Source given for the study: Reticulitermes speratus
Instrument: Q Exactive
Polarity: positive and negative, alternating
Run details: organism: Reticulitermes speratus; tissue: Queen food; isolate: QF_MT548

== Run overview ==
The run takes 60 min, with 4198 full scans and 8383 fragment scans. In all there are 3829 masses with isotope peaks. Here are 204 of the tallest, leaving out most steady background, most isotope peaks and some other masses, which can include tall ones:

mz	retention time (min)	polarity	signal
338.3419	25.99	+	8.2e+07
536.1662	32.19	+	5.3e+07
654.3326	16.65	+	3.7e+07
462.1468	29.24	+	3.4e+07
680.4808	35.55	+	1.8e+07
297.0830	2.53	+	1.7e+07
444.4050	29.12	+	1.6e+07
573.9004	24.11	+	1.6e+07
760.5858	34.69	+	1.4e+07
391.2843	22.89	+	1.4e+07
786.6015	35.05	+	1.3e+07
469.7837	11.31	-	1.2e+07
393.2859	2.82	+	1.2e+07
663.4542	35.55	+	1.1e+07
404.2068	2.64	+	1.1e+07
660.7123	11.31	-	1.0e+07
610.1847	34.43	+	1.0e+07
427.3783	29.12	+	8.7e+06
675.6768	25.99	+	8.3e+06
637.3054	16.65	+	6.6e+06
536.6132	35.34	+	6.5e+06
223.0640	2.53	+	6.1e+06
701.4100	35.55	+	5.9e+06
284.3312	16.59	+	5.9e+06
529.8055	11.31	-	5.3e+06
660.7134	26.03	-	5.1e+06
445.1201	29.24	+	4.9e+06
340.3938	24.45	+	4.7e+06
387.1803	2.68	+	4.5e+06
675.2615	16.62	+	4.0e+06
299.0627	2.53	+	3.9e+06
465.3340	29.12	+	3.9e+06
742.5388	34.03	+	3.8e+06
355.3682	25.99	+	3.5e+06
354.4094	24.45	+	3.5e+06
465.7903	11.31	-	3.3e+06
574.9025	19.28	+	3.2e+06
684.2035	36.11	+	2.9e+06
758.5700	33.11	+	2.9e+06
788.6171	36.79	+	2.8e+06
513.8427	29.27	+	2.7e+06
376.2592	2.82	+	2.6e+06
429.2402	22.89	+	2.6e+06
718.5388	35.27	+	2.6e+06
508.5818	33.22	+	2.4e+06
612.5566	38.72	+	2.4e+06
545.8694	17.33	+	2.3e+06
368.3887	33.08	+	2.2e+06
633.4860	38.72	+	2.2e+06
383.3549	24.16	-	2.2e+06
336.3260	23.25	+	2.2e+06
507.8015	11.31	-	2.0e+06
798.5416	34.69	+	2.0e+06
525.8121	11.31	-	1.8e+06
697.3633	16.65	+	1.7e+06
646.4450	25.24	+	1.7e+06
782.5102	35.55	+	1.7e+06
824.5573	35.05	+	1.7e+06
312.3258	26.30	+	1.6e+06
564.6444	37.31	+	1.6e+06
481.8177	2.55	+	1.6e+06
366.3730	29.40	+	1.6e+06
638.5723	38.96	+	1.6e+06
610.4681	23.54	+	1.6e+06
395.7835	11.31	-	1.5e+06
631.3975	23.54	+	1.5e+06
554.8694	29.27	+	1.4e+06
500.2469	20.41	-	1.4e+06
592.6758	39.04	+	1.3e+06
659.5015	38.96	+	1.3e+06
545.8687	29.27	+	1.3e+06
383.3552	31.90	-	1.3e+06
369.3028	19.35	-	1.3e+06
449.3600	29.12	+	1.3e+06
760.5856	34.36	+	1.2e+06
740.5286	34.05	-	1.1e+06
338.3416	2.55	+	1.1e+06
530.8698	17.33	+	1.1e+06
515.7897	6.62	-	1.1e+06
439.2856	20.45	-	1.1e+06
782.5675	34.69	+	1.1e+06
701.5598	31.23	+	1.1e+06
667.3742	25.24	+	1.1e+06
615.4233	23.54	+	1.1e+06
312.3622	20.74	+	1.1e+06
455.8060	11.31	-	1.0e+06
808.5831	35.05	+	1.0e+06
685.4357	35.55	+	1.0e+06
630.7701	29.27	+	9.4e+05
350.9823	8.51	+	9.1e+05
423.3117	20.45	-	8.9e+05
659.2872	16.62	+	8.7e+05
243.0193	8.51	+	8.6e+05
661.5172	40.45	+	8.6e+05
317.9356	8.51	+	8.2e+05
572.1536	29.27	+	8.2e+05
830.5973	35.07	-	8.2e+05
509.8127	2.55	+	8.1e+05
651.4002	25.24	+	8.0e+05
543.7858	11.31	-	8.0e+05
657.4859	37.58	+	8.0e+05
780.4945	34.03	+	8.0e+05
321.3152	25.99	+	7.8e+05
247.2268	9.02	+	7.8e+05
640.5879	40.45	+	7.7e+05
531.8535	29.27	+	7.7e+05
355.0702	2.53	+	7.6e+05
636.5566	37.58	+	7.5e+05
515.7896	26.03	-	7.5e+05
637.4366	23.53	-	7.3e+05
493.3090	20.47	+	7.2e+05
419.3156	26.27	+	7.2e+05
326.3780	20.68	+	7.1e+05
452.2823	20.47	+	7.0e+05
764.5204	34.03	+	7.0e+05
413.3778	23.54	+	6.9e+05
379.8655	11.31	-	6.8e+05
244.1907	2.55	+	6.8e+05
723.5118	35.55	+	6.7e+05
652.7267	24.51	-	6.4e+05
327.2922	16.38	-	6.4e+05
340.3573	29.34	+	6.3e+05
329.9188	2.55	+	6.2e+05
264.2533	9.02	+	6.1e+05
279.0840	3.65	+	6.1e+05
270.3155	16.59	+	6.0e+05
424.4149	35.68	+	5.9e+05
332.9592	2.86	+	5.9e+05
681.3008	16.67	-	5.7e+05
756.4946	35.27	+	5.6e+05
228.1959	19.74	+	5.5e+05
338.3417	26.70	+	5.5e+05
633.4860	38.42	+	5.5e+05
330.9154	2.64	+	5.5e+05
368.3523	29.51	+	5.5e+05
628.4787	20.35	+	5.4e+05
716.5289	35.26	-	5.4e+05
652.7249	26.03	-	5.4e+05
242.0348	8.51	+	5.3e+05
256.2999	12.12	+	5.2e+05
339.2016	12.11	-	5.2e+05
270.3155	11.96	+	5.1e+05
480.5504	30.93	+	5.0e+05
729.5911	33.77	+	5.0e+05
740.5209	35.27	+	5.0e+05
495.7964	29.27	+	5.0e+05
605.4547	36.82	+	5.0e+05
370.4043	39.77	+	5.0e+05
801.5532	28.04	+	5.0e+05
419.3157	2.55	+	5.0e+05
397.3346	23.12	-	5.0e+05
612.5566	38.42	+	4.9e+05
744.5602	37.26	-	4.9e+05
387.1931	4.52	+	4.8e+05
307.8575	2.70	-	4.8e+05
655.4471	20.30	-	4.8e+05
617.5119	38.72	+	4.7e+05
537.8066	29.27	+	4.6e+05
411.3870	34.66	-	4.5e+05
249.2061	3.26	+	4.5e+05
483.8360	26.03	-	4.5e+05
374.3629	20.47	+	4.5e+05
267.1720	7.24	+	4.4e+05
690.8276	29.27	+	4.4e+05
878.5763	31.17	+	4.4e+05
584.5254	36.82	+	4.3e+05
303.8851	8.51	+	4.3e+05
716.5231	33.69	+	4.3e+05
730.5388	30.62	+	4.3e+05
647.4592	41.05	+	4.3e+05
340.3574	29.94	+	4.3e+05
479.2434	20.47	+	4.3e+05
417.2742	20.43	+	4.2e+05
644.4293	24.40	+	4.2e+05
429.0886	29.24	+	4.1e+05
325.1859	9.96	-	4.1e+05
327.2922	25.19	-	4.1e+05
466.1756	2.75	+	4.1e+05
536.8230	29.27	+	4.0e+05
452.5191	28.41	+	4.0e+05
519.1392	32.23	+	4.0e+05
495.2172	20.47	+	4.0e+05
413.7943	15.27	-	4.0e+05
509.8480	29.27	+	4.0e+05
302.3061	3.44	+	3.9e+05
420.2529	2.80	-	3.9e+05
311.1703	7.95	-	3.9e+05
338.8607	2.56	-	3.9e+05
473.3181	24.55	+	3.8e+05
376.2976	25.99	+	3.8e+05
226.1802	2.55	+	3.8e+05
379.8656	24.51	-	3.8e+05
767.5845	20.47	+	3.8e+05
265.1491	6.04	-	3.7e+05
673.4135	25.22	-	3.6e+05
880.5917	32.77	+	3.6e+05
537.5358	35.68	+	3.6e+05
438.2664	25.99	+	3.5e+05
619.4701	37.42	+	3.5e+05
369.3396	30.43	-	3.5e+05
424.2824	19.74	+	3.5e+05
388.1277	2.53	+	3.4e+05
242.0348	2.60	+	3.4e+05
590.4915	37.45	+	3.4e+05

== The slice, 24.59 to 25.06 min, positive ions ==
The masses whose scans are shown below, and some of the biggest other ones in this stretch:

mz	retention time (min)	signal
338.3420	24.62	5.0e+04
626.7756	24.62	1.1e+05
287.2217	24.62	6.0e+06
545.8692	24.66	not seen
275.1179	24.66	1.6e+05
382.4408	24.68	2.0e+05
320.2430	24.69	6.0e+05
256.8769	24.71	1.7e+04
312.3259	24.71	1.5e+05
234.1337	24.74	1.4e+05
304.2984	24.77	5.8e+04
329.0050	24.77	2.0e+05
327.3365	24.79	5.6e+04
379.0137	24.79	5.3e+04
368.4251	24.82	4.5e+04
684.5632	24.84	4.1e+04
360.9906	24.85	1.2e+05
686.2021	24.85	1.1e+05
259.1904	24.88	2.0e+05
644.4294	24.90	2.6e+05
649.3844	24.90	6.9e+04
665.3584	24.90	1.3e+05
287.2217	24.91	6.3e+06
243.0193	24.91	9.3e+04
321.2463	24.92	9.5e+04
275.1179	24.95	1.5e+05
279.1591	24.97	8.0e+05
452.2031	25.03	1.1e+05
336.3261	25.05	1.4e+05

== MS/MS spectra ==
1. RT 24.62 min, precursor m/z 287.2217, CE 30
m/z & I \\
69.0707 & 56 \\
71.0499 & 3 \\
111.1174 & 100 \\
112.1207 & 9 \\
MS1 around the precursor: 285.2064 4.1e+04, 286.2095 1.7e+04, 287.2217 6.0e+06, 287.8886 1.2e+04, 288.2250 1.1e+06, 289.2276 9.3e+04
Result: 2,2,4-Trimethyl-1,3-pentadienol diisobutyrate, C16H30O4, [M+H]+, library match (level 2). SMILES CC(C)C(=O)OCC(C)(C)C(OC(=O)C(C)C)C(C)C. Class: Organic acids and derivatives / Carboxylic acids and derivatives.

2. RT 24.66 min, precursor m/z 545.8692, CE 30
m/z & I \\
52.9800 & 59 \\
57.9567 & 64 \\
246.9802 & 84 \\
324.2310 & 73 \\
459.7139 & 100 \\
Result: Likely inorganic or metal-containing ion. (p = 0.65)

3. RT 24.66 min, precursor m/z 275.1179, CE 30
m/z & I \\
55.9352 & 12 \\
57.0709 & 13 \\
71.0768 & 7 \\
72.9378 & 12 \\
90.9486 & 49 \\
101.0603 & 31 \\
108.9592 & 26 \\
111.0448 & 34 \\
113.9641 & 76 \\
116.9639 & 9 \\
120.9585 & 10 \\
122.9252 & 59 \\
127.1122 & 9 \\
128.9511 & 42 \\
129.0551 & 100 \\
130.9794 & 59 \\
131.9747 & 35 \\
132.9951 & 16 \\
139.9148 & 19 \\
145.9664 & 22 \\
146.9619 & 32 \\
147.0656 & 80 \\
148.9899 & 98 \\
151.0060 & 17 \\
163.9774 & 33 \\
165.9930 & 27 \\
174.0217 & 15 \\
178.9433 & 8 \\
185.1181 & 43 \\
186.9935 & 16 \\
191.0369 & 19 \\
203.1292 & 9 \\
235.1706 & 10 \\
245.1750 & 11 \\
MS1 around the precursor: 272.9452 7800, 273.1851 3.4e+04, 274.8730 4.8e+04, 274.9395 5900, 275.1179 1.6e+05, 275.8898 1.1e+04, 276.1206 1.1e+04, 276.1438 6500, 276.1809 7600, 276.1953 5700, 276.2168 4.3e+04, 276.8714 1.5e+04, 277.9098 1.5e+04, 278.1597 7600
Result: Probably not a sample metabolite as such: iron adduct ion, FeC11H25NO3+. (p = 0.91)

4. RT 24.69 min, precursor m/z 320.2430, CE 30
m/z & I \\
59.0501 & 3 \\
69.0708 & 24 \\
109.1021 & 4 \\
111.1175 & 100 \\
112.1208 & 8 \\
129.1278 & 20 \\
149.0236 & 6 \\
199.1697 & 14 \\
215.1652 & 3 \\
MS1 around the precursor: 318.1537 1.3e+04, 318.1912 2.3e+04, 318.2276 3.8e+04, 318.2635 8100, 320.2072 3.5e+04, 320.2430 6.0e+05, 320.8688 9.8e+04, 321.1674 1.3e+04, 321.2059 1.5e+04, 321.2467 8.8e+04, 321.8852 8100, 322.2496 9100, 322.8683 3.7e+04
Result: Fragments: 129.1278 C8H17O+, 111.1175 C8H15+, 69.0708 C5H9+. Likely formula C16H30O5 ([M+NH4]+, ion C16H34NO5+). (p = 0.95)

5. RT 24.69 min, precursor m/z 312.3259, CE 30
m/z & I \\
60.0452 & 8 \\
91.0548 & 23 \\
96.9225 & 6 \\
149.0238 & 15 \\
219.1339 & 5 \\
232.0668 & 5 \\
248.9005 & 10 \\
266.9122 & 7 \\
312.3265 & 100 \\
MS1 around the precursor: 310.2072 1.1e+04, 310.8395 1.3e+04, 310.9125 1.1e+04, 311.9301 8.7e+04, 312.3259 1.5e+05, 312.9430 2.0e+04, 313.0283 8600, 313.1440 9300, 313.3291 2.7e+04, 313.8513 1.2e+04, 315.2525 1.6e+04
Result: Ion formula probably C20H42NO+. This spectrum alone may not be enough to confirm it.

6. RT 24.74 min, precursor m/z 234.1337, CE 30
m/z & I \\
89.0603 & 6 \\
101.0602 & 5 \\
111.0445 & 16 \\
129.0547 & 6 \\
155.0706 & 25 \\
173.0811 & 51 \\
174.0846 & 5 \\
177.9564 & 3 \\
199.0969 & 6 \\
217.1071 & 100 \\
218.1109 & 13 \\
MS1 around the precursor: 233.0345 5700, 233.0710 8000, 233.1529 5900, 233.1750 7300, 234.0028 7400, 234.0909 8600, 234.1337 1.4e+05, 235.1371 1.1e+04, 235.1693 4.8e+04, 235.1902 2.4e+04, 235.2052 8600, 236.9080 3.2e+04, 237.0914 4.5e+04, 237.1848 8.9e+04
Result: The ion is C10H20NO5+. (p = 1.00)

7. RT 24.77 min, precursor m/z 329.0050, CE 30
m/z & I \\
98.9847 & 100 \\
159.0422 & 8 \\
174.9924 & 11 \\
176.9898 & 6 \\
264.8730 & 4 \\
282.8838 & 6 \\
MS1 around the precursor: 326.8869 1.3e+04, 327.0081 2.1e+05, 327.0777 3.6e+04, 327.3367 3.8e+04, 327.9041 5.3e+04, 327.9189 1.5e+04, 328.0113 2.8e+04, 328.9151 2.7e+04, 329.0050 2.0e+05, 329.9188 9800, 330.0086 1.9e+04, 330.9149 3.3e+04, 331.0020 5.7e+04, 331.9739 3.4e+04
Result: Candidate ion formulas, none certain: C6H11N4O8P2+ 0.15.

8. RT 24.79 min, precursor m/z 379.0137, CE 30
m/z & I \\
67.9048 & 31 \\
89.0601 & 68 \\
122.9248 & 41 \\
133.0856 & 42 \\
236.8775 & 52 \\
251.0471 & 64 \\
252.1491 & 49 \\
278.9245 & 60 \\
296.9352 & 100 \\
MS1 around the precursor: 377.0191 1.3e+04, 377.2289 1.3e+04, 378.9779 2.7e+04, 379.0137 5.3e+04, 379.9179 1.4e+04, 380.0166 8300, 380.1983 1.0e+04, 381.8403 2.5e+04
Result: Likely inorganic or metal-containing ion. A better scan would help confirm this. (p = 0.78)

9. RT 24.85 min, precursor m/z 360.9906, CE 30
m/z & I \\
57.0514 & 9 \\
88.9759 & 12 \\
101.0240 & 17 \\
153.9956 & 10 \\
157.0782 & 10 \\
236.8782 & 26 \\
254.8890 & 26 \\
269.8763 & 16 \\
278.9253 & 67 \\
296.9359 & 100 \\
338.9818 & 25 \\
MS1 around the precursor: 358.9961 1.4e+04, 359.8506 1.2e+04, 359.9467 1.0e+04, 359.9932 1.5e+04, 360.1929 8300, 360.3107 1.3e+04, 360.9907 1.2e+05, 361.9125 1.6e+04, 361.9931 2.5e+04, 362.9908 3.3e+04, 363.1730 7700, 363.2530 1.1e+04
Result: Likely inorganic or metal-containing ion. (p = 0.80)

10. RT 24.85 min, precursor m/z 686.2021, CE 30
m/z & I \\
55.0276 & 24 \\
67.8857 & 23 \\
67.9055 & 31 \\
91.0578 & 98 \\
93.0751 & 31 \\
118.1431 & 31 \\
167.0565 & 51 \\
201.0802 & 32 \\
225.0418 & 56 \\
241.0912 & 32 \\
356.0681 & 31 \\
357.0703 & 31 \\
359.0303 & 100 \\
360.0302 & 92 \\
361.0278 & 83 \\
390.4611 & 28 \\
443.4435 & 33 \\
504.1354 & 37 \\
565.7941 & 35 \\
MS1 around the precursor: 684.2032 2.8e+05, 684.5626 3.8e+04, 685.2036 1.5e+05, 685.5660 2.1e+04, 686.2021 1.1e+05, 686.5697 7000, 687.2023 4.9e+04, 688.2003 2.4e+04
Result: Likely siloxane background ion. A better scan would help confirm this. (p = 0.93)

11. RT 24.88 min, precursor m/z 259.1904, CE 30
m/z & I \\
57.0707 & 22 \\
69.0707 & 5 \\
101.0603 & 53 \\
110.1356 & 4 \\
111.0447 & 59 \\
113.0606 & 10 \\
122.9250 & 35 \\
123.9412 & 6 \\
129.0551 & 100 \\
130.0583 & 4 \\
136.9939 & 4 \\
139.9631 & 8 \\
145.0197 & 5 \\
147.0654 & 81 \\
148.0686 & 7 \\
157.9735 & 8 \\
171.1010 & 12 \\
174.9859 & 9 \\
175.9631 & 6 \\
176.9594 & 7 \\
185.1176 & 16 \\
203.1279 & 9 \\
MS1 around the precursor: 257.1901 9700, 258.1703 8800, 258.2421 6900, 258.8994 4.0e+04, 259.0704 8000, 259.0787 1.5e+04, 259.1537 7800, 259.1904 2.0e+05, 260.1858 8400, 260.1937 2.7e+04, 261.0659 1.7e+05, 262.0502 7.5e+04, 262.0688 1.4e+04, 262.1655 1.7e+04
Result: Likely formula C14H26O4 ([M+H]+, ion C14H27O4+). (p = 0.98). Likely class: Fatty Acyls.
Candidates for C14H26O4 [M+H]+, with the chance of each: Diisobutyl adipate, CC(C)COC(=O)CCCCC(=O)OCC(C)C 0.49; dibutyladipate, CCCCOC(=O)CCCCC(=O)OCCCC 0.13; something else 0.38

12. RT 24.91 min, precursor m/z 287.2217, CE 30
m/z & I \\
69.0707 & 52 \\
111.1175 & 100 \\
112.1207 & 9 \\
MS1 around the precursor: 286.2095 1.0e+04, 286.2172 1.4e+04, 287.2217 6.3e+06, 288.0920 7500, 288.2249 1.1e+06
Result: Assigned ions: 111.1175 C8H15+, 69.0707 C5H9+. Neutral formula C16H30O4 ([M+H]+); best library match 2,2,4-Trimethyl-1,3-pentadienol diisobutyrate, SMILES CC(C)C(=O)OCC(C)(C)C(OC(=O)C(C)C)C(C)C. Compound class: Carboxylic acids and derivatives.

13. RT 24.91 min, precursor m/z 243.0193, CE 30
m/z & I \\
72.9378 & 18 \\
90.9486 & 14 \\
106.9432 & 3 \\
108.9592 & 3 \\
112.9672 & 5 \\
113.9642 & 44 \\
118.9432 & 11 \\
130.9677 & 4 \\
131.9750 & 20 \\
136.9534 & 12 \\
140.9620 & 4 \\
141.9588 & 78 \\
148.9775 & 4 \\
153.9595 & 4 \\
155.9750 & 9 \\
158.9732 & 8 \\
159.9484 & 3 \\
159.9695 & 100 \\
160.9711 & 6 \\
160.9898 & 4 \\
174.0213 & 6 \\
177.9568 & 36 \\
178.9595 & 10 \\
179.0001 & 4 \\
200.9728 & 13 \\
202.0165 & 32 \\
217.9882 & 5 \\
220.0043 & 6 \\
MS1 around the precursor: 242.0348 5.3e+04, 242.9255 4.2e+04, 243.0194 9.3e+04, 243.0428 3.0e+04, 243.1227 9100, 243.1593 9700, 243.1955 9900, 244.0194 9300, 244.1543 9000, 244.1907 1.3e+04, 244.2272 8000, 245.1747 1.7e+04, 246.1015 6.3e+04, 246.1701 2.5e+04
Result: Likely inorganic or metal-containing ion. (p = 0.80) The spectrum may be mixed.

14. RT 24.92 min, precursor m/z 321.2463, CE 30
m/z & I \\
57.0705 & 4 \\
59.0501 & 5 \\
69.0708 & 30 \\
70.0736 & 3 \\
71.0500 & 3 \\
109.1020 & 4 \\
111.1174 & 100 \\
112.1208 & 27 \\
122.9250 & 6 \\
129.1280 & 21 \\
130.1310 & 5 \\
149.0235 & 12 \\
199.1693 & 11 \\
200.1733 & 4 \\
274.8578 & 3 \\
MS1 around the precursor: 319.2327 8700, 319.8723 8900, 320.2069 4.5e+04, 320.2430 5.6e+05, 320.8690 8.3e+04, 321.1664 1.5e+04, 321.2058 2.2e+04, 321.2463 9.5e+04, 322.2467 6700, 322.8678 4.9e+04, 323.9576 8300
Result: Likely formula C16H30O5 ([M+NH4]+, ion C16H34NO5+). The selected precursor is its M+1 isotope peak. (p = 0.88) The spectrum may be mixed.

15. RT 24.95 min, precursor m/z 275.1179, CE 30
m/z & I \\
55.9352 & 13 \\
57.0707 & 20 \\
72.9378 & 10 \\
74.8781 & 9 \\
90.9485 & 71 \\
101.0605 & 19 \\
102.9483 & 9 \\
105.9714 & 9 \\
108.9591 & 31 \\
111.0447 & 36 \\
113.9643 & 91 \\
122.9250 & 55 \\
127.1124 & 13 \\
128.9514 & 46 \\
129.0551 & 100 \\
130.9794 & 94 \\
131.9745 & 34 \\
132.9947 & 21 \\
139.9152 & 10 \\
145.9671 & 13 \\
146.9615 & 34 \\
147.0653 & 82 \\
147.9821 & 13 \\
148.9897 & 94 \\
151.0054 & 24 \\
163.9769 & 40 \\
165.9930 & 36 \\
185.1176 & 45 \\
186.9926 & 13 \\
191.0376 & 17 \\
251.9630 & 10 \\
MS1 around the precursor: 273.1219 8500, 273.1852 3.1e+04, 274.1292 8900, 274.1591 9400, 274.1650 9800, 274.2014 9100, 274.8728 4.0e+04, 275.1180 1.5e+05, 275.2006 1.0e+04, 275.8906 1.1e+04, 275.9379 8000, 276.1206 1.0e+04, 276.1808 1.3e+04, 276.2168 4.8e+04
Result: Probably not a sample metabolite as such: iron adduct ion, FeC11H25NO3+. (p = 0.91)

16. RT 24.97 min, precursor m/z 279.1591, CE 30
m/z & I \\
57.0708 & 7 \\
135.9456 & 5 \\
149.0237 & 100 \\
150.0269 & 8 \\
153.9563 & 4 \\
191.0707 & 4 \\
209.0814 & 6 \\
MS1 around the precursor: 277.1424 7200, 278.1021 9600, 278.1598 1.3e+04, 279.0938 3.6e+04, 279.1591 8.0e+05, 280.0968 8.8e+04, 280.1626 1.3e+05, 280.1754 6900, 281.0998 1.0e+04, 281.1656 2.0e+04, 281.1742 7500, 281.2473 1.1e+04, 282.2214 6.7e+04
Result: Fragments: 209.0814 C11H13O4+, 191.0707 C11H11O3+, 149.0237 C8H5O3+, 57.0708 C4H9+. Likely formula C16H22O4 ([M+H]+, ion C16H23O4+). (p = 0.92). Likely class: Benzene and substituted derivatives.
Candidates for C16H22O4 [M+H]+, with the chance of each: 2-O-pentan-2-yl 1-O-propyl benzene-1,2-dicarboxylate, CCCOC(=O)c1ccccc1C(=O)OC(C)CCC 0.05; Dibutyl phthalate, CCCCOC(=O)c1ccccc1C(=O)OCCCC 0.04; Diisobutyl phthalate, CC(C)COC(=O)c1ccccc1C(=O)OCC(C)C 0.03; something else 0.88

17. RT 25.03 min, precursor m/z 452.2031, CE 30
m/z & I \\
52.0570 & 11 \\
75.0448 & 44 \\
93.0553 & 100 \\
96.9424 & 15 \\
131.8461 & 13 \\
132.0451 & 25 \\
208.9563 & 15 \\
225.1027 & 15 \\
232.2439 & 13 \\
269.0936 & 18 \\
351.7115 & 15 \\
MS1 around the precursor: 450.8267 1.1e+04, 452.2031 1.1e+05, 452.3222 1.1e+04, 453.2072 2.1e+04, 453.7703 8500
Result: Likely formula C21H26N2O8 ([M+NH4]+, ion C21H30N3O8+). (p = 0.88). Likely class: Benzene and substituted derivatives. A better scan would help confirm this.
Candidates for C21H26N2O8 [M+NH4]+, with the chance of each: O=C(Nc1ccc(Cc2ccc(NC(=O)OCC(O)CO)cc2)cc1)OCC(O)CO (in silico) 0.17; O=C(Nc1ccc(Cc2ccc(NC(=O)OC(CO)CO)cc2)cc1)OC(CO)CO 0.05; something else 0.78

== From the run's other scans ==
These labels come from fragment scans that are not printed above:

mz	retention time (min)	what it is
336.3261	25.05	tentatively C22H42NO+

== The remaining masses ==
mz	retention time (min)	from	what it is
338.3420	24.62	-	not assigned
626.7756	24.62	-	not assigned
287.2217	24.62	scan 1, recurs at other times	putatively 2,2,4-Trimethyl-1,3-pentadienol diisobutyrate, C16H30O4 [M+H]+, usually a lab contaminant (perhaps background, or a peak's tail)
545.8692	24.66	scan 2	probably an inorganic or metal-containing ion (not in the survey scan, so doubtful)
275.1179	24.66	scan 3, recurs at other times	probably an iron adduct ion (perhaps background, or a peak's tail)
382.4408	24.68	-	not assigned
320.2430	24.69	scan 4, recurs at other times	probably C16H30O5 [M+NH4]+ (perhaps background, or a peak's tail)
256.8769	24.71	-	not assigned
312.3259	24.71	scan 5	tentatively C20H42NO+
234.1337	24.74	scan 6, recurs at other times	C10H20NO5+ (perhaps background, or a peak's tail)
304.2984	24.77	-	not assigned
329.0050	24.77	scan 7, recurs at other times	not assigned (perhaps background, or a peak's tail)
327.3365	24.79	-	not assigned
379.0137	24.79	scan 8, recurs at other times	probably an inorganic or metal-containing ion (perhaps background, or a peak's tail)
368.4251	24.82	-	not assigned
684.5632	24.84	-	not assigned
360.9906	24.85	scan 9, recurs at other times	probably an inorganic or metal-containing ion (perhaps background, or a peak's tail)
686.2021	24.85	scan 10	probably a siloxane background ion
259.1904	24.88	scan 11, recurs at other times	probably C14H26O4 [M+H]+ (perhaps background, or a peak's tail)
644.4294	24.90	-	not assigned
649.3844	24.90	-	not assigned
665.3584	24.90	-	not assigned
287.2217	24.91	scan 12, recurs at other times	putatively 2,2,4-Trimethyl-1,3-pentadienol diisobutyrate, C16H30O4 [M+H]+, usually a lab contaminant (perhaps background, or a peak's tail)
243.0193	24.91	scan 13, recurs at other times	probably an inorganic or metal-containing ion (perhaps background, or a peak's tail)
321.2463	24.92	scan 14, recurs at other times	perhaps an isotope peak of C16H34NO5+ (perhaps background, or a peak's tail)
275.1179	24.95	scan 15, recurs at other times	probably an iron adduct ion (perhaps background, or a peak's tail)
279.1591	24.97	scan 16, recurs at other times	probably C16H22O4 [M+H]+ (perhaps background, or a peak's tail)
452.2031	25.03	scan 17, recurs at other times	probably C21H26N2O8 [M+NH4]+ (perhaps background, or a peak's tail)